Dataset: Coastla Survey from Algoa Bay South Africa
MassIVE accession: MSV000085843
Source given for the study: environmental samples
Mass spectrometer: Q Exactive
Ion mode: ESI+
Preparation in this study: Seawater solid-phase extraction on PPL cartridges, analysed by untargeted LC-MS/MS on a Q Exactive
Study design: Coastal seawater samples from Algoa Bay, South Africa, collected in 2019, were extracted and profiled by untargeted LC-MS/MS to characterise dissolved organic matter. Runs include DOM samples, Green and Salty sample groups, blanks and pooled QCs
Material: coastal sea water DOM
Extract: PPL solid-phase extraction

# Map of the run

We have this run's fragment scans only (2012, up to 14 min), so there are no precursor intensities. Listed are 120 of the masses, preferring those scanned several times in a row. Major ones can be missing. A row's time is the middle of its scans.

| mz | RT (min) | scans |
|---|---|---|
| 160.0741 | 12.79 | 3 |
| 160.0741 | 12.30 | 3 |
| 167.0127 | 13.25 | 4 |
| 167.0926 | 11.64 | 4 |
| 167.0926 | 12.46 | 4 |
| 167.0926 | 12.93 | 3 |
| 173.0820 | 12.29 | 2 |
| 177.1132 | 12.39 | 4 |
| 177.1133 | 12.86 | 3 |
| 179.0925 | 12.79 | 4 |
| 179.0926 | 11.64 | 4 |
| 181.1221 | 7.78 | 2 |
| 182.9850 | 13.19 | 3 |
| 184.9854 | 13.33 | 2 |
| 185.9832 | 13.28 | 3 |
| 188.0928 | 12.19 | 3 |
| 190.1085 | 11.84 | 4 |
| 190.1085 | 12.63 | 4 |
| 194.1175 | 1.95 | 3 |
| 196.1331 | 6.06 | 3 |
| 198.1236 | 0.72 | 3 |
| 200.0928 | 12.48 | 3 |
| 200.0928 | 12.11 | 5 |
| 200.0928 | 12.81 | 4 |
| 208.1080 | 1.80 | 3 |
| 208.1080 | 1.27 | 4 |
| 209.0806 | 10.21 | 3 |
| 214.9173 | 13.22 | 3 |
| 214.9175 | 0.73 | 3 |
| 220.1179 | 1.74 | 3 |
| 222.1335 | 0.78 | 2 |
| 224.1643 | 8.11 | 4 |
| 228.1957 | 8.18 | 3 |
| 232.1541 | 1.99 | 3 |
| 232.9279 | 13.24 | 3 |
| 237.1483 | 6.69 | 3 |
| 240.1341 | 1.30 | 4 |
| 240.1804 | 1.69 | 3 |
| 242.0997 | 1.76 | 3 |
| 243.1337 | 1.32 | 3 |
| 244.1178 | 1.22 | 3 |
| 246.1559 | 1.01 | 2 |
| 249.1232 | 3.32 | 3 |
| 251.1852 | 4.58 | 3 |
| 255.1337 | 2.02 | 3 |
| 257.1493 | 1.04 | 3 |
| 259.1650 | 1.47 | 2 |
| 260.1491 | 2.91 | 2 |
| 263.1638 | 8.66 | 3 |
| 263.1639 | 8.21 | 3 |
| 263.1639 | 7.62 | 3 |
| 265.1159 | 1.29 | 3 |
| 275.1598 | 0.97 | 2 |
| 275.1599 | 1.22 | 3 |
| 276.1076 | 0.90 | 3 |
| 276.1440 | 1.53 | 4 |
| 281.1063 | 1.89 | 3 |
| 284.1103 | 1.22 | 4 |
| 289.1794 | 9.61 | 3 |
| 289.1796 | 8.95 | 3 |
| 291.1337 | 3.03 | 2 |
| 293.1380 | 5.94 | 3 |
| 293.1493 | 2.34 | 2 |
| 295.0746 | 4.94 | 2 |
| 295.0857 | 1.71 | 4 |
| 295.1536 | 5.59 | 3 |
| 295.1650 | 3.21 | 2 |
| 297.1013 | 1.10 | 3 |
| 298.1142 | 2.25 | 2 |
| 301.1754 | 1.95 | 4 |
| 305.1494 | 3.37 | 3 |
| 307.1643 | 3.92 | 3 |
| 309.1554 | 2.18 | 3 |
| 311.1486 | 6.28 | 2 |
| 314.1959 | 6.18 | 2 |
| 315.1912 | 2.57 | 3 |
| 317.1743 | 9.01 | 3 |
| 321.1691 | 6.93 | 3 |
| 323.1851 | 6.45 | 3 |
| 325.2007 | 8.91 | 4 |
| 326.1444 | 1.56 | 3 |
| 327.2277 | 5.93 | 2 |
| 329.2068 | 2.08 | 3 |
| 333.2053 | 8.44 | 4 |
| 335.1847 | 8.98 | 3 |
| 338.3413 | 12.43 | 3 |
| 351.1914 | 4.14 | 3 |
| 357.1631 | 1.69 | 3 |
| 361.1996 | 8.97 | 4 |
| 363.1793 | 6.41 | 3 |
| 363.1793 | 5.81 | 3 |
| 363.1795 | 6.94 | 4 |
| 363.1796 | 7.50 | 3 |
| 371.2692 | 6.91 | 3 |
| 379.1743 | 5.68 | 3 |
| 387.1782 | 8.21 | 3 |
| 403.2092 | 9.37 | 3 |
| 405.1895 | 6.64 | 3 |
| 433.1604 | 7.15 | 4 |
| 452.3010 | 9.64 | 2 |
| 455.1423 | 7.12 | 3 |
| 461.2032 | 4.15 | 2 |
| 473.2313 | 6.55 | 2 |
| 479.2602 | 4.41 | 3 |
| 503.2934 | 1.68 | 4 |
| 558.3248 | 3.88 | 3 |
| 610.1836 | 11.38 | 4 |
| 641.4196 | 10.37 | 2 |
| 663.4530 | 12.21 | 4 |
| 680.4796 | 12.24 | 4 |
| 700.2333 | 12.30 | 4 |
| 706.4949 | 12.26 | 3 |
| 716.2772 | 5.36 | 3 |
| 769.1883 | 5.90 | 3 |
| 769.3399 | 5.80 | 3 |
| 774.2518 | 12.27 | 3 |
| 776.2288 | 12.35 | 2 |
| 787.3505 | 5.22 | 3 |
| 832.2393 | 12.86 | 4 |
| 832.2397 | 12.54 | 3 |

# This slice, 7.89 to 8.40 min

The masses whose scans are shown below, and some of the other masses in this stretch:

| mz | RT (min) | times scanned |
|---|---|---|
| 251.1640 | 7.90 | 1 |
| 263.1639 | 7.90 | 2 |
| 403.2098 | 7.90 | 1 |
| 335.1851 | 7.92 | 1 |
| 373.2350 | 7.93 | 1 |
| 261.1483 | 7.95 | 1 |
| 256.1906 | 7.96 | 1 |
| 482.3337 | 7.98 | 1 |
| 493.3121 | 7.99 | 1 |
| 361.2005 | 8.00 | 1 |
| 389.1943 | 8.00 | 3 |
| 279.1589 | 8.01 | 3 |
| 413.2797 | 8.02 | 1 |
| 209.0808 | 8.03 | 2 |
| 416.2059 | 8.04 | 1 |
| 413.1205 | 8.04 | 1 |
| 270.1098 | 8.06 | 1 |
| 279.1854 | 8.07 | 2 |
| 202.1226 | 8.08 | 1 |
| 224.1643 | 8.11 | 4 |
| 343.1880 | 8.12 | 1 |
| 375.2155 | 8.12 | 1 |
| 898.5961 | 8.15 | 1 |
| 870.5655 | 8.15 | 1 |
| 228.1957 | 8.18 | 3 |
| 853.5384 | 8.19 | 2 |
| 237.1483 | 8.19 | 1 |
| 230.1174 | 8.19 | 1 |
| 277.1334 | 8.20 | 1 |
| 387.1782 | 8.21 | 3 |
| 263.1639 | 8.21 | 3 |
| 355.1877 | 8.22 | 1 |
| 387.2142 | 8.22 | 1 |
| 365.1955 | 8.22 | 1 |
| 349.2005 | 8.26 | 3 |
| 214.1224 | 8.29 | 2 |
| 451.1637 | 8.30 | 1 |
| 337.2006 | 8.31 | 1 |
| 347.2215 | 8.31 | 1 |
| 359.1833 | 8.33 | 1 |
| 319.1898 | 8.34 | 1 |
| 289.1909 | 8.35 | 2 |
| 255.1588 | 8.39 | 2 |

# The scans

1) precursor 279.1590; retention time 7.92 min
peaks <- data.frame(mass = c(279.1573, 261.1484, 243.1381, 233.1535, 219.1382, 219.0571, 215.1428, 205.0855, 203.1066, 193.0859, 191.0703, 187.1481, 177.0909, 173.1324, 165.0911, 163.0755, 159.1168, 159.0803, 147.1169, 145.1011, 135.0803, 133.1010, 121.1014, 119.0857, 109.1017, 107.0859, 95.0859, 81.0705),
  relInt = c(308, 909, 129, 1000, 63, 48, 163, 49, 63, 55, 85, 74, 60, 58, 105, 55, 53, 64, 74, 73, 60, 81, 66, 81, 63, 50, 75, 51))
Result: Level 3: related to the [M+H]+ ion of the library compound, CC(C(=O)O)=C1CCC2(C)CCC(O)C(C)C2C1=O, with +C (+12.0000 Da). (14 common, 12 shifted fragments) So [M+H]+ of C16H22O4. The link is tentative.
Annotated peaks:
81.0705 C6H9+
95.0859 C7H11+
107.0859 C8H11+
109.1017 C8H13+
119.0857 C9H11+
121.1014 C9H13+
133.1010 C10H13+
135.0803 C9H11O+
145.1011 C11H13+
147.1169 C11H15+
159.0803 C11H11O+
159.1168 C12H15+
173.1324 C13H17+
187.1481 C14H19+ (loss of C2H4O4)
215.1428 C15H19O+ (loss of CH2O2 + H2O)
219.1382 C14H19O2+ (loss of C2H4O2)
233.1535 C15H21O2+ (loss of CH2O2)
243.1381 C16H19O2+ (loss of 2 H2O)
261.1484 C16H21O3+ (loss of H2O)
279.1573 C16H23O4+ (precursor)

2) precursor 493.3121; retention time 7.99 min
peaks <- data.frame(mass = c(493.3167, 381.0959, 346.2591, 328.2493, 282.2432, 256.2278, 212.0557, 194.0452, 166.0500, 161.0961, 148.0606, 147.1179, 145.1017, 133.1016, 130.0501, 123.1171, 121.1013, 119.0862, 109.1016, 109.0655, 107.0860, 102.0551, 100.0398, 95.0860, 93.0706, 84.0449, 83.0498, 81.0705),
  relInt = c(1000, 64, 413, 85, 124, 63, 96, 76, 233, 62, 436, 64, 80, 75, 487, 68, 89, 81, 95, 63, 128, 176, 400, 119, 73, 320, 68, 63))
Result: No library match. Formula: undetermined. Low-mass fragments fit 161.0961 C11H13O+, 148.0606 C5H10NO4+, 145.1017 C11H13+, 133.1016 C10H13+, 130.0501 C5H8NO3+, 123.1171 C9H15+, 121.1013 C9H13+, 119.0862 C9H11+, 109.1016 C8H13+, 109.0655 C7H9O+, 107.0860 C8H11+, 102.0551 C4H8NO2+, 100.0398 C4H6NO2+, 95.0860 C7H11+, 93.0706 C7H9+, 84.0449 C4H6NO+, 83.0498 C5H7O+, 81.0705 C6H9+. Possible markers: 84.0449 (glutamate or glutamine fragment).

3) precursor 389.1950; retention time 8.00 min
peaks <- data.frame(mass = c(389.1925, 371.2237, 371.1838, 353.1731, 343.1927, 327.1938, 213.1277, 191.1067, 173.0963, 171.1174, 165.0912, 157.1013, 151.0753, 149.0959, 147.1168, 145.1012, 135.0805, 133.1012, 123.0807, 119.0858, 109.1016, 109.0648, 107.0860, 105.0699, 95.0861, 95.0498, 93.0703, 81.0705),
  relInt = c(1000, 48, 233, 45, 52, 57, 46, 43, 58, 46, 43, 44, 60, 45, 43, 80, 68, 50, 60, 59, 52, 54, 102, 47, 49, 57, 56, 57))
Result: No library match. Formula: undetermined. Low-mass fragments fit 171.1174 C13H15+, 157.1013 C12H13+, 147.1168 C11H15+, 145.1012 C11H13+, 135.0805 C9H11O+, 133.1012 C10H13+, 123.0807 C8H11O+, 119.0858 C9H11+, 109.1016 C8H13+, 109.0648 C7H9O+, 107.0860 C8H11+, 105.0699 C8H9+, 95.0861 C7H11+, 95.0498 C6H7O+, 93.0703 C7H9+, 81.0705 C6H9+.

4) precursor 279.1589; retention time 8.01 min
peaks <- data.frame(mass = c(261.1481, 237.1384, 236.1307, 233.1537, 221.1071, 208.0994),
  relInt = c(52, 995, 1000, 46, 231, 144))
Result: The ion is C16H23O4+. A better scan would help confirm this. Much of the strong signal is not assigned to this ion.

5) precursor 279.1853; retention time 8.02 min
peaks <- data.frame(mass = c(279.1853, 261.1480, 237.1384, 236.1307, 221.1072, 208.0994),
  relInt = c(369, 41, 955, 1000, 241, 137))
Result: Likely formula C19H22N2 ([M+H]+, ion C19H23N2+). Confidence 0.91.
Annotated peaks:
208.0994 C14H12N2+•
221.1072 C15H13N2+ (loss of C4H10)
236.1307 C16H16N2+•
237.1384 C16H17N2+ (loss of C3H6)
279.1853 C19H23N2+ (precursor)
Ranked candidates for C19H22N2 [M+H]+:
CCN(c1ccc(-c2cc3ccccc3[nH]2)cc1)C(C)C (in silico), p=0.10
other, p=0.90

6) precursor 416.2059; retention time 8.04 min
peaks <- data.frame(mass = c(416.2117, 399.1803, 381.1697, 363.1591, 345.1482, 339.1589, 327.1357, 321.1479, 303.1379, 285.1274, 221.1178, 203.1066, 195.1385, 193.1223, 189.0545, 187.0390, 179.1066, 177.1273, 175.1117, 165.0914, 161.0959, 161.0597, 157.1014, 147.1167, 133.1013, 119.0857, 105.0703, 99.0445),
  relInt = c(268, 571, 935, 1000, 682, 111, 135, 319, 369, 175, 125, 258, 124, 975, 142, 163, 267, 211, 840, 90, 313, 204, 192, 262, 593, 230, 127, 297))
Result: The ion is C23H30NO6+. Confidence 0.97.
Annotated peaks:
99.0445 C5H7O2+
105.0703 C8H9+
119.0857 C9H11+
133.1013 C10H13+
147.1167 C11H15+
157.1014 C12H13+
161.0597 C10H9O2+
161.0959 C11H13O+
165.0914 C10H13O2+
175.1117 C12H15O+
177.1273 C12H17O+
179.1066 C11H15O2+
187.0390 C11H7O3+
189.0545 C11H9O3+
193.1223 C12H17O2+
195.1385 C12H19O2+
203.1066 C13H15O2+
221.1178 C13H17O3+
285.1274 C21H17O+
303.1379 C21H19O2+
339.1589 C21H23O4+ (loss of C2H7NO2)
345.1482 C23H21O3+
363.1591 C23H23O4+ (loss of 2 H2O + NH3)
381.1697 C23H25O5+ (loss of H2O + NH3)
399.1803 C23H27O6+ (loss of NH3)
416.2117 C23H30NO6+ (precursor)

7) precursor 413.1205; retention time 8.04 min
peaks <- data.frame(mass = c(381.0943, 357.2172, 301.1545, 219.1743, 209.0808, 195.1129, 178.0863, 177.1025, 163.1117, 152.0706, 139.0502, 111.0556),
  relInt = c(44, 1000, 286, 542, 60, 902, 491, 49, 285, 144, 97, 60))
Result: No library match. Formula: undetermined. Low-mass fragments fit 163.1117 C11H15O+, 152.0706 C8H10NO2+, 139.0502 C6H7N2O2+, 111.0556 C5H7N2O+.

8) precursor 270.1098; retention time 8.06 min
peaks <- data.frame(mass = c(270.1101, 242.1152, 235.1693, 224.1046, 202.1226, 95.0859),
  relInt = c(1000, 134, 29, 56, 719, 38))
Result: Likely formula C14H17NO3 ([M+Na]+, ion C14H17NNaO3+). Confidence 0.98.
Annotated peaks:
95.0859 C7H11+
202.1226 C13H16NO+ (loss of CHNaO2)
224.1046 C13H15NNaO+ (loss of CH2O2)
242.1152 C13H17NNaO2+ (loss of CO)
270.1101 C14H17NNaO3+ (precursor)

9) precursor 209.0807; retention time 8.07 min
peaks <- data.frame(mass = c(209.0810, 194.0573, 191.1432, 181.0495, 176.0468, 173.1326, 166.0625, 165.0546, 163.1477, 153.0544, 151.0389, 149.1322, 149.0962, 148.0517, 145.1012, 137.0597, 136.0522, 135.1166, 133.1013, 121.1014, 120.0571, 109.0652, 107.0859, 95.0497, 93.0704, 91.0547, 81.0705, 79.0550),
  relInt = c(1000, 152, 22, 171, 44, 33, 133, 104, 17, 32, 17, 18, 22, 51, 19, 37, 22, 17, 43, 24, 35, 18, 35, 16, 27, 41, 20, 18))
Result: The ion is C11H13O4+. Confidence 1.00.
Annotated peaks:
79.0550 C6H7+
81.0705 C6H9+
91.0547 C7H7+
93.0704 C7H9+
95.0497 C6H7O+
107.0859 C8H11+
109.0652 C7H9O+
120.0571 C8H8O+•
121.1014 C9H13+ (loss of C2O4)
136.0522 C8H8O2+•
137.0597 C8H9O2+ (loss of C3H4O2)
148.0517 C9H8O2+•
151.0389 C8H7O3+ (loss of C3H6O)
153.0544 C8H9O3+ (loss of C3H4O)
165.0546 C9H9O3+ (loss of C2H4O)
166.0625 C9H10O3+•
176.0468 C10H8O3+•
181.0495 C9H9O4+ (loss of C2H4)
194.0573 C10H10O4+•
209.0810 C11H13O4+ (precursor)

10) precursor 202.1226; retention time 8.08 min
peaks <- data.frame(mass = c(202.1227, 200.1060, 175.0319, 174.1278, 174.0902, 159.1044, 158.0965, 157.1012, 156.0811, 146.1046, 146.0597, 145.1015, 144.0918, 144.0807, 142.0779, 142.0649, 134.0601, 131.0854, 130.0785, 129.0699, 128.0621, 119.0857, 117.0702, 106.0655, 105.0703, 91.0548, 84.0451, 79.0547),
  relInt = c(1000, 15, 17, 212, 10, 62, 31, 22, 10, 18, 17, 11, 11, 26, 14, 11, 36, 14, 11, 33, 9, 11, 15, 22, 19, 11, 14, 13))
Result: The ion is C13H16NO+. Confidence 0.98.
Annotated peaks:
79.0547 C6H7+
84.0451 C4H6NO+
91.0548 C7H7+
105.0703 C8H9+ (loss of C5H7NO)
106.0655 C7H8N+ (loss of C6H8O)
117.0702 C9H9+ (loss of C4H7NO)
119.0857 C9H11+ (loss of C4H5NO)
129.0699 C10H9+ (loss of C3H7NO)
131.0854 C10H11+ (loss of C3H5NO)
134.0601 C8H8NO+ (loss of C5H8)
142.0649 C10H8N+ (loss of C3H8O)
144.0807 C10H10N+ (loss of C3H6O)
145.1015 C11H13+ (loss of C2H3NO)
146.0597 C9H8NO+ (loss of C4H8)
156.0811 C11H10N+ (loss of C2H6O)
157.1012 C12H13+ (loss of CH3NO)
158.0965 C11H12N+ (loss of C2H4O)
159.1044 C11H13N+•
174.1278 C12H16N+ (loss of CO)
202.1227 C13H16NO+ (precursor)

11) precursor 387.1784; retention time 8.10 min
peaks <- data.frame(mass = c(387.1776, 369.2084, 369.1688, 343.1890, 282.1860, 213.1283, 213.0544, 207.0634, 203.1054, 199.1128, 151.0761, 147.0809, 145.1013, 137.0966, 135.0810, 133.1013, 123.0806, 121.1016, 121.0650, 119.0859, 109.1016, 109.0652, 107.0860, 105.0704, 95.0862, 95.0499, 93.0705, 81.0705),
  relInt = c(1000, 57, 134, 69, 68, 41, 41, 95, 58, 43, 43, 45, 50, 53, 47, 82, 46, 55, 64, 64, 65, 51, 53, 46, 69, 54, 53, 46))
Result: Likely formula C20H28O6 ([M+Na]+, ion C20H28NaO6+). A better scan would help confirm this. Confidence 0.75.
Annotated peaks:
81.0705 C6H9+
93.0705 C7H9+
95.0499 C6H7O+
95.0862 C7H11+
105.0704 C8H9+
107.0860 C8H11+
109.0652 C7H9O+
109.1016 C8H13+
119.0859 C9H11+
121.0650 C8H9O+
121.1016 C9H13+
123.0806 C8H11O+
133.1013 C10H13+
135.0810 C9H11O+
137.0966 C9H13O+
145.1013 C11H13+
147.0809 C10H11O+
151.0761 C9H11O2+
199.1128 C14H15O+
203.1054 C11H16NaO2+
207.0634 C9H12NaO4+
213.1283 C15H17O+
343.1890 C19H28NaO4+ (loss of CO2)
369.1688 C20H26NaO5+ (loss of H2O)
387.1776 C20H28NaO6+ (precursor)

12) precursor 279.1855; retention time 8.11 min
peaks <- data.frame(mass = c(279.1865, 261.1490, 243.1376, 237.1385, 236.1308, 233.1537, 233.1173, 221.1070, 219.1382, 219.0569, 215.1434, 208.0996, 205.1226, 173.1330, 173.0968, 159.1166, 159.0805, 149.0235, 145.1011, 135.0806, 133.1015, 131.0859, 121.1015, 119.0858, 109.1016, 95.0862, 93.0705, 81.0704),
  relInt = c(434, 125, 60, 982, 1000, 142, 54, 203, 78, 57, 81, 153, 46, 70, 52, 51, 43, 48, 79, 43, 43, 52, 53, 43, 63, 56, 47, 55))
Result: Likely formula C19H22N2 ([M+H]+, ion C19H23N2+). Confidence 0.84.
Annotated peaks:
81.0704 C6H9+
93.0705 C7H9+
95.0862 C7H11+
109.1016 C8H13+
119.0858 C9H11+
121.1015 C9H13+
131.0859 C10H11+
133.1015 C10H13+
145.1011 C11H13+
159.1166 C12H15+
173.1330 C13H17+
208.0996 C14H12N2+•
221.1070 C15H13N2+ (loss of C4H10)
236.1308 C16H16N2+•
237.1385 C16H17N2+ (loss of C3H6)
279.1865 C19H23N2+ (precursor)
Ranked candidates for C19H22N2 [M+H]+:
CCN(c1ccc(-c2cc3ccccc3[nH]2)cc1)C(C)C (in silico), p=0.10
other, p=0.90

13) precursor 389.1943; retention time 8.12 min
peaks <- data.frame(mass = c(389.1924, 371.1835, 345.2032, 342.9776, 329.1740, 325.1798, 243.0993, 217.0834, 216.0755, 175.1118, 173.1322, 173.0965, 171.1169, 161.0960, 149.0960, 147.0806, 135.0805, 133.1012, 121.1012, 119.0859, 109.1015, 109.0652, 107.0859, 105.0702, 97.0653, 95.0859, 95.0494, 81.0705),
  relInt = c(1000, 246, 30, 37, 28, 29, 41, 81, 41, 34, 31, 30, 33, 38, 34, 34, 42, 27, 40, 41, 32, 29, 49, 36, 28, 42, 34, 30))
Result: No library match. Candidate ion formulas, none certain: C20H30NaO6+, score 0.22. Precursor loses C2H4O2 to 329.1740, CH2O2 + H2O to 325.1798. Low-mass fragments fit 171.1169 C13H15+, 161.0960 C11H13O+, 149.0960 C10H13O+, 135.0805 C9H11O+, 133.1012 C10H13+, 121.1012 C9H13+, 119.0859 C9H11+, 109.1015 C8H13+, 109.0652 C7H9O+, 107.0859 C8H11+, 105.0702 C8H9+, 97.0653 C6H9O+, 95.0859 C7H11+, 95.0494 C6H7O+, 81.0705 C6H9+.

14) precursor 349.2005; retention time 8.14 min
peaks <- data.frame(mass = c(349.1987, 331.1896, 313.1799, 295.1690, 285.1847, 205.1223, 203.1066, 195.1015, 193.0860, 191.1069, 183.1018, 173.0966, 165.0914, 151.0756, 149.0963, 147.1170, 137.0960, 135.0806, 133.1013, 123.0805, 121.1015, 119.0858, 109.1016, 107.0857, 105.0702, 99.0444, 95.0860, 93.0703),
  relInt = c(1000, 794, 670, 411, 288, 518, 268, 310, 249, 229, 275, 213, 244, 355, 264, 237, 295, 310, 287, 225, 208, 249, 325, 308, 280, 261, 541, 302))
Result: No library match. Formula: undetermined. Precursor loses 2 H2O to 313.1799, 3 H2O to 295.1690, CH2O2 + H2O to 285.1847. Low-mass fragments fit 149.0963 C10H13O+, 147.1170 C11H15+, 137.0960 C9H13O+, 135.0806 C9H11O+, 133.1013 C10H13+, 123.0805 C8H11O+, 121.1015 C9H13+, 119.0858 C9H11+, 109.1016 C8H13+, 107.0857 C8H11+, 105.0702 C8H9+, 99.0444 C5H7O2+, 95.0860 C7H11+, 93.0703 C7H9+.

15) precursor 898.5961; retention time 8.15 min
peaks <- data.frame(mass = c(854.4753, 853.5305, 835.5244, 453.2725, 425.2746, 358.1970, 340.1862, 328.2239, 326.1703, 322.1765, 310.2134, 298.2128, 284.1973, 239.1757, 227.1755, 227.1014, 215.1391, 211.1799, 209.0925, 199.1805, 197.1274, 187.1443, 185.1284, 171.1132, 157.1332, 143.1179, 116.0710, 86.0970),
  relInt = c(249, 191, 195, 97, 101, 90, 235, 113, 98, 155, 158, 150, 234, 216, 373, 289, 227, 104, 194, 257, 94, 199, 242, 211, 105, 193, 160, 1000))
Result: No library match. Formula: undetermined. Low-mass fragments fit 171.1132 C8H15N2O2+, 143.1179 C7H15N2O+, 116.0710 C5H10NO2+, 86.0970 C5H12N+. Possible markers: 86.0970 (leucine or isoleucine immonium).

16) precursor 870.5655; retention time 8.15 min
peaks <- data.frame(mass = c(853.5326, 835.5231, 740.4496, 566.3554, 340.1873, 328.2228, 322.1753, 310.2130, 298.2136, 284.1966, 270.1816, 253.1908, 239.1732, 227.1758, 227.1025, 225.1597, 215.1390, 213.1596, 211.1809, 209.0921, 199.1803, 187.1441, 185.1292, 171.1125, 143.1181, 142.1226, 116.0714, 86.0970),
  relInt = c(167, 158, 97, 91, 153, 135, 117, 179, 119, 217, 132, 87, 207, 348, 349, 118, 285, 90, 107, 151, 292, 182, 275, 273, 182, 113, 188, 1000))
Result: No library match. Formula: undetermined. Low-mass fragments fit 143.1181 C7H15N2O+, 142.1226 C8H16NO+, 116.0714 C5H10NO2+, 86.0970 C5H12N+. Possible markers: 86.0970 (leucine or isoleucine immonium).

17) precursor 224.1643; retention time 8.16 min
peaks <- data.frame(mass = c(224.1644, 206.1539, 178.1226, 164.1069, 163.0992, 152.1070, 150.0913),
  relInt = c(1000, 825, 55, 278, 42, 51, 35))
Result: Likely formula C13H21NO2 ([M+H]+, ion C13H22NO2+). Confidence 0.85.
Annotated peaks:
150.0913 C9H12NO+ (loss of C4H10O)
152.1070 C9H14NO+ (loss of C4H8O)
164.1069 C10H14NO+ (loss of C3H8O)
178.1226 C11H16NO+ (loss of C2H6O)
206.1539 C13H20NO+ (loss of H2O)
224.1644 C13H22NO2+ (precursor)

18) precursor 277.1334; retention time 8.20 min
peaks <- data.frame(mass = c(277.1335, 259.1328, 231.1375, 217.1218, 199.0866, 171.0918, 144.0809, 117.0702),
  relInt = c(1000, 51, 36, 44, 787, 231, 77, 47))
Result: The ion is C18H17N2O+. Confidence 0.93.
Annotated peaks:
117.0702 C9H9+
144.0809 C10H10N+
171.0918 C11H11N2+
199.0866 C12H11N2O+ (loss of C6H6)
277.1335 C18H17N2O+ (precursor)

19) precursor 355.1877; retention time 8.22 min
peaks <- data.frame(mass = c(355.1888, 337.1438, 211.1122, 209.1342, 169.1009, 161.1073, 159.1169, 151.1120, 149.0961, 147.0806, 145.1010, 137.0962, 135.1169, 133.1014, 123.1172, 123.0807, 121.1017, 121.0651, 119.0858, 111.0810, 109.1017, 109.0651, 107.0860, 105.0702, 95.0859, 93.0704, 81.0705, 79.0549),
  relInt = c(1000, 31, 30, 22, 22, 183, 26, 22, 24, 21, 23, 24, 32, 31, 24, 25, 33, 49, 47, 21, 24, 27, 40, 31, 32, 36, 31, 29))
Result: Ion formula probably C20H28NaO4+. Confidence 0.58.
Annotated peaks:
79.0549 C6H7+
81.0705 C6H9+
93.0704 C7H9+
95.0859 C7H11+
105.0702 C8H9+
107.0860 C8H11+
109.0651 C7H9O+
109.1017 C8H13+
111.0810 C7H11O+
119.0858 C9H11+
121.0651 C8H9O+
121.1017 C9H13+
123.0807 C8H11O+
123.1172 C9H15+
133.1014 C10H13+
135.1169 C10H15+
137.0962 C9H13O+
145.1010 C11H13+
147.0806 C10H11O+
149.0961 C10H13O+
151.1120 C10H15O+
159.1169 C12H15+
169.1009 C13H13+
211.1122 C15H15O+
355.1888 C20H28NaO4+ (precursor)

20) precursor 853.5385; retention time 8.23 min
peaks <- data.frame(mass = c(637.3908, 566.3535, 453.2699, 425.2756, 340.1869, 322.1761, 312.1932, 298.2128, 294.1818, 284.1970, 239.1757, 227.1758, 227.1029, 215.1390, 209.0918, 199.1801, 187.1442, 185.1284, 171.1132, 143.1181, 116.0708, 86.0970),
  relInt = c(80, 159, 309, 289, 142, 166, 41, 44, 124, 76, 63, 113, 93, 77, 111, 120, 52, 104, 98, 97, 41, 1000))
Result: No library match. Formula: undetermined. Low-mass fragments fit 171.1132 C8H15N2O2+, 143.1181 C7H15N2O+, 86.0970 C5H12N+. Possible markers: 86.0970 (leucine or isoleucine immonium).

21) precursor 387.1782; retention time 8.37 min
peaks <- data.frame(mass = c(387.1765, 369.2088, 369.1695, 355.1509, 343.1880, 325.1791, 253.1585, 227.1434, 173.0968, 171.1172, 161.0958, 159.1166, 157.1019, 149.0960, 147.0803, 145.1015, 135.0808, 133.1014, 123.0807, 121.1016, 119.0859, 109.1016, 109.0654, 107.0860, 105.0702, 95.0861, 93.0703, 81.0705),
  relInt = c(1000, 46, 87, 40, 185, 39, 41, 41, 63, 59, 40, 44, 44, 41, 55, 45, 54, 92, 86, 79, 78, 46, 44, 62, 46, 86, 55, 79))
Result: Ion formula probably C20H28NaO6+. Confidence 0.63.
Annotated peaks:
81.0705 C6H9+
93.0703 C7H9+
95.0861 C7H11+
105.0702 C8H9+
107.0860 C8H11+
109.0654 C7H9O+
109.1016 C8H13+
119.0859 C9H11+
121.1016 C9H13+
123.0807 C8H11O+
133.1014 C10H13+
135.0808 C9H11O+
145.1015 C11H13+
147.0803 C10H11O+
149.0960 C10H13O+
157.1019 C12H13+
159.1166 C12H15+
161.0958 C11H13O+
171.1172 C13H15+
173.0968 C12H13O+
227.1434 C16H19O+
253.1585 C18H21O+
325.1791 C19H26NaO3+ (loss of CH2O3)
343.1880 C19H28NaO4+ (loss of CO2)
387.1765 C20H28NaO6+ (precursor)

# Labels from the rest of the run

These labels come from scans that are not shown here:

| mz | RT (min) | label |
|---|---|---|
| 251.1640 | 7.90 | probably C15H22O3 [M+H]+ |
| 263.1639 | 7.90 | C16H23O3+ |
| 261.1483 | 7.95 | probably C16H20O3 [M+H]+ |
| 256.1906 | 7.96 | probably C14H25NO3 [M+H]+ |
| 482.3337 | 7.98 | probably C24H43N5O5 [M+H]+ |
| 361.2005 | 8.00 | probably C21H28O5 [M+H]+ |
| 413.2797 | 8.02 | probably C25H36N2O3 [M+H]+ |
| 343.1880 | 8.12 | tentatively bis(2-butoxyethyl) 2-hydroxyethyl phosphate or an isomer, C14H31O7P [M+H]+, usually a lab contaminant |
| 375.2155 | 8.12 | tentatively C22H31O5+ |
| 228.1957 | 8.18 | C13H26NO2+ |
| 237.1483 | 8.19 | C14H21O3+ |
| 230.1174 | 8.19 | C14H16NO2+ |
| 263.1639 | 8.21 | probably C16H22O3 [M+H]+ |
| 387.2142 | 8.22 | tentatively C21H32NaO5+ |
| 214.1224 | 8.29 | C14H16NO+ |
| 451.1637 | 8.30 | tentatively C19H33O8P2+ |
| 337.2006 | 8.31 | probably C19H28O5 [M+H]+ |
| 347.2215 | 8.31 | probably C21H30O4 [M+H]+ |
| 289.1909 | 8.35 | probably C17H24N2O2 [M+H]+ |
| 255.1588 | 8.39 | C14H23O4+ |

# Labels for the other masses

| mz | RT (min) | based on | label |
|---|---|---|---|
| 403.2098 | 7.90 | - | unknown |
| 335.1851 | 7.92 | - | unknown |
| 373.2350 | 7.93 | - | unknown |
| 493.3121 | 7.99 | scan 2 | unknown |
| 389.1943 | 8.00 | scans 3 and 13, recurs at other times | unknown (perhaps background, or a peak's tail) |
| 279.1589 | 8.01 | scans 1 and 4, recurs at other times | probably C16H22O4 [M+H]+ (perhaps background, or a peak's tail) |
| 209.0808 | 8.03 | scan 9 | C11H13O4+ |
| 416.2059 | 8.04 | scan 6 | C23H30NO6+ |
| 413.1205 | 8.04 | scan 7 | unknown |
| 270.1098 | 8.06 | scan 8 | probably C14H17NO3 [M+Na]+ |
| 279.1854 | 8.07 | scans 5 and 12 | probably C19H22N2 [M+H]+ |
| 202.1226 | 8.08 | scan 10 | C13H16NO+ |
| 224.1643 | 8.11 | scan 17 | probably C13H21NO2 [M+H]+ |
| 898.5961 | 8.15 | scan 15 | unknown |
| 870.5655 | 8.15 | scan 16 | unknown |
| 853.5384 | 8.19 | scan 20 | unknown |
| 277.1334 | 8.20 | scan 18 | C18H17N2O+ |
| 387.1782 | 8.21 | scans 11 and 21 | probably C20H28O6 [M+Na]+ |
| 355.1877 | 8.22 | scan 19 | tentatively C20H28NaO4+ |
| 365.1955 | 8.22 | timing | probably [M+H]+ of the molecule that gives 387.1782 (C20H28O6) |
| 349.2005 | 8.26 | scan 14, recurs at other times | unknown (perhaps background, or a peak's tail) |
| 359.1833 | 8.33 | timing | probably [M+Na]+ of the molecule that gives 337.2006 (C19H28O5) |
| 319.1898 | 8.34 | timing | probably [M+H-H2O]+ of the molecule that gives 337.2006 (C19H28O5) |

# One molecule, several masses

- At 8.21 min, 2 masses probably come from one molecule, C20H28O6: 387.1782 [M+Na]+ and 365.1955 [M+H]+.
- At 8.31 min, 3 masses probably come from one molecule, C19H28O5: 337.2006 [M+H]+, 359.1833 [M+Na]+ and 319.1898 [M+H-H2O]+.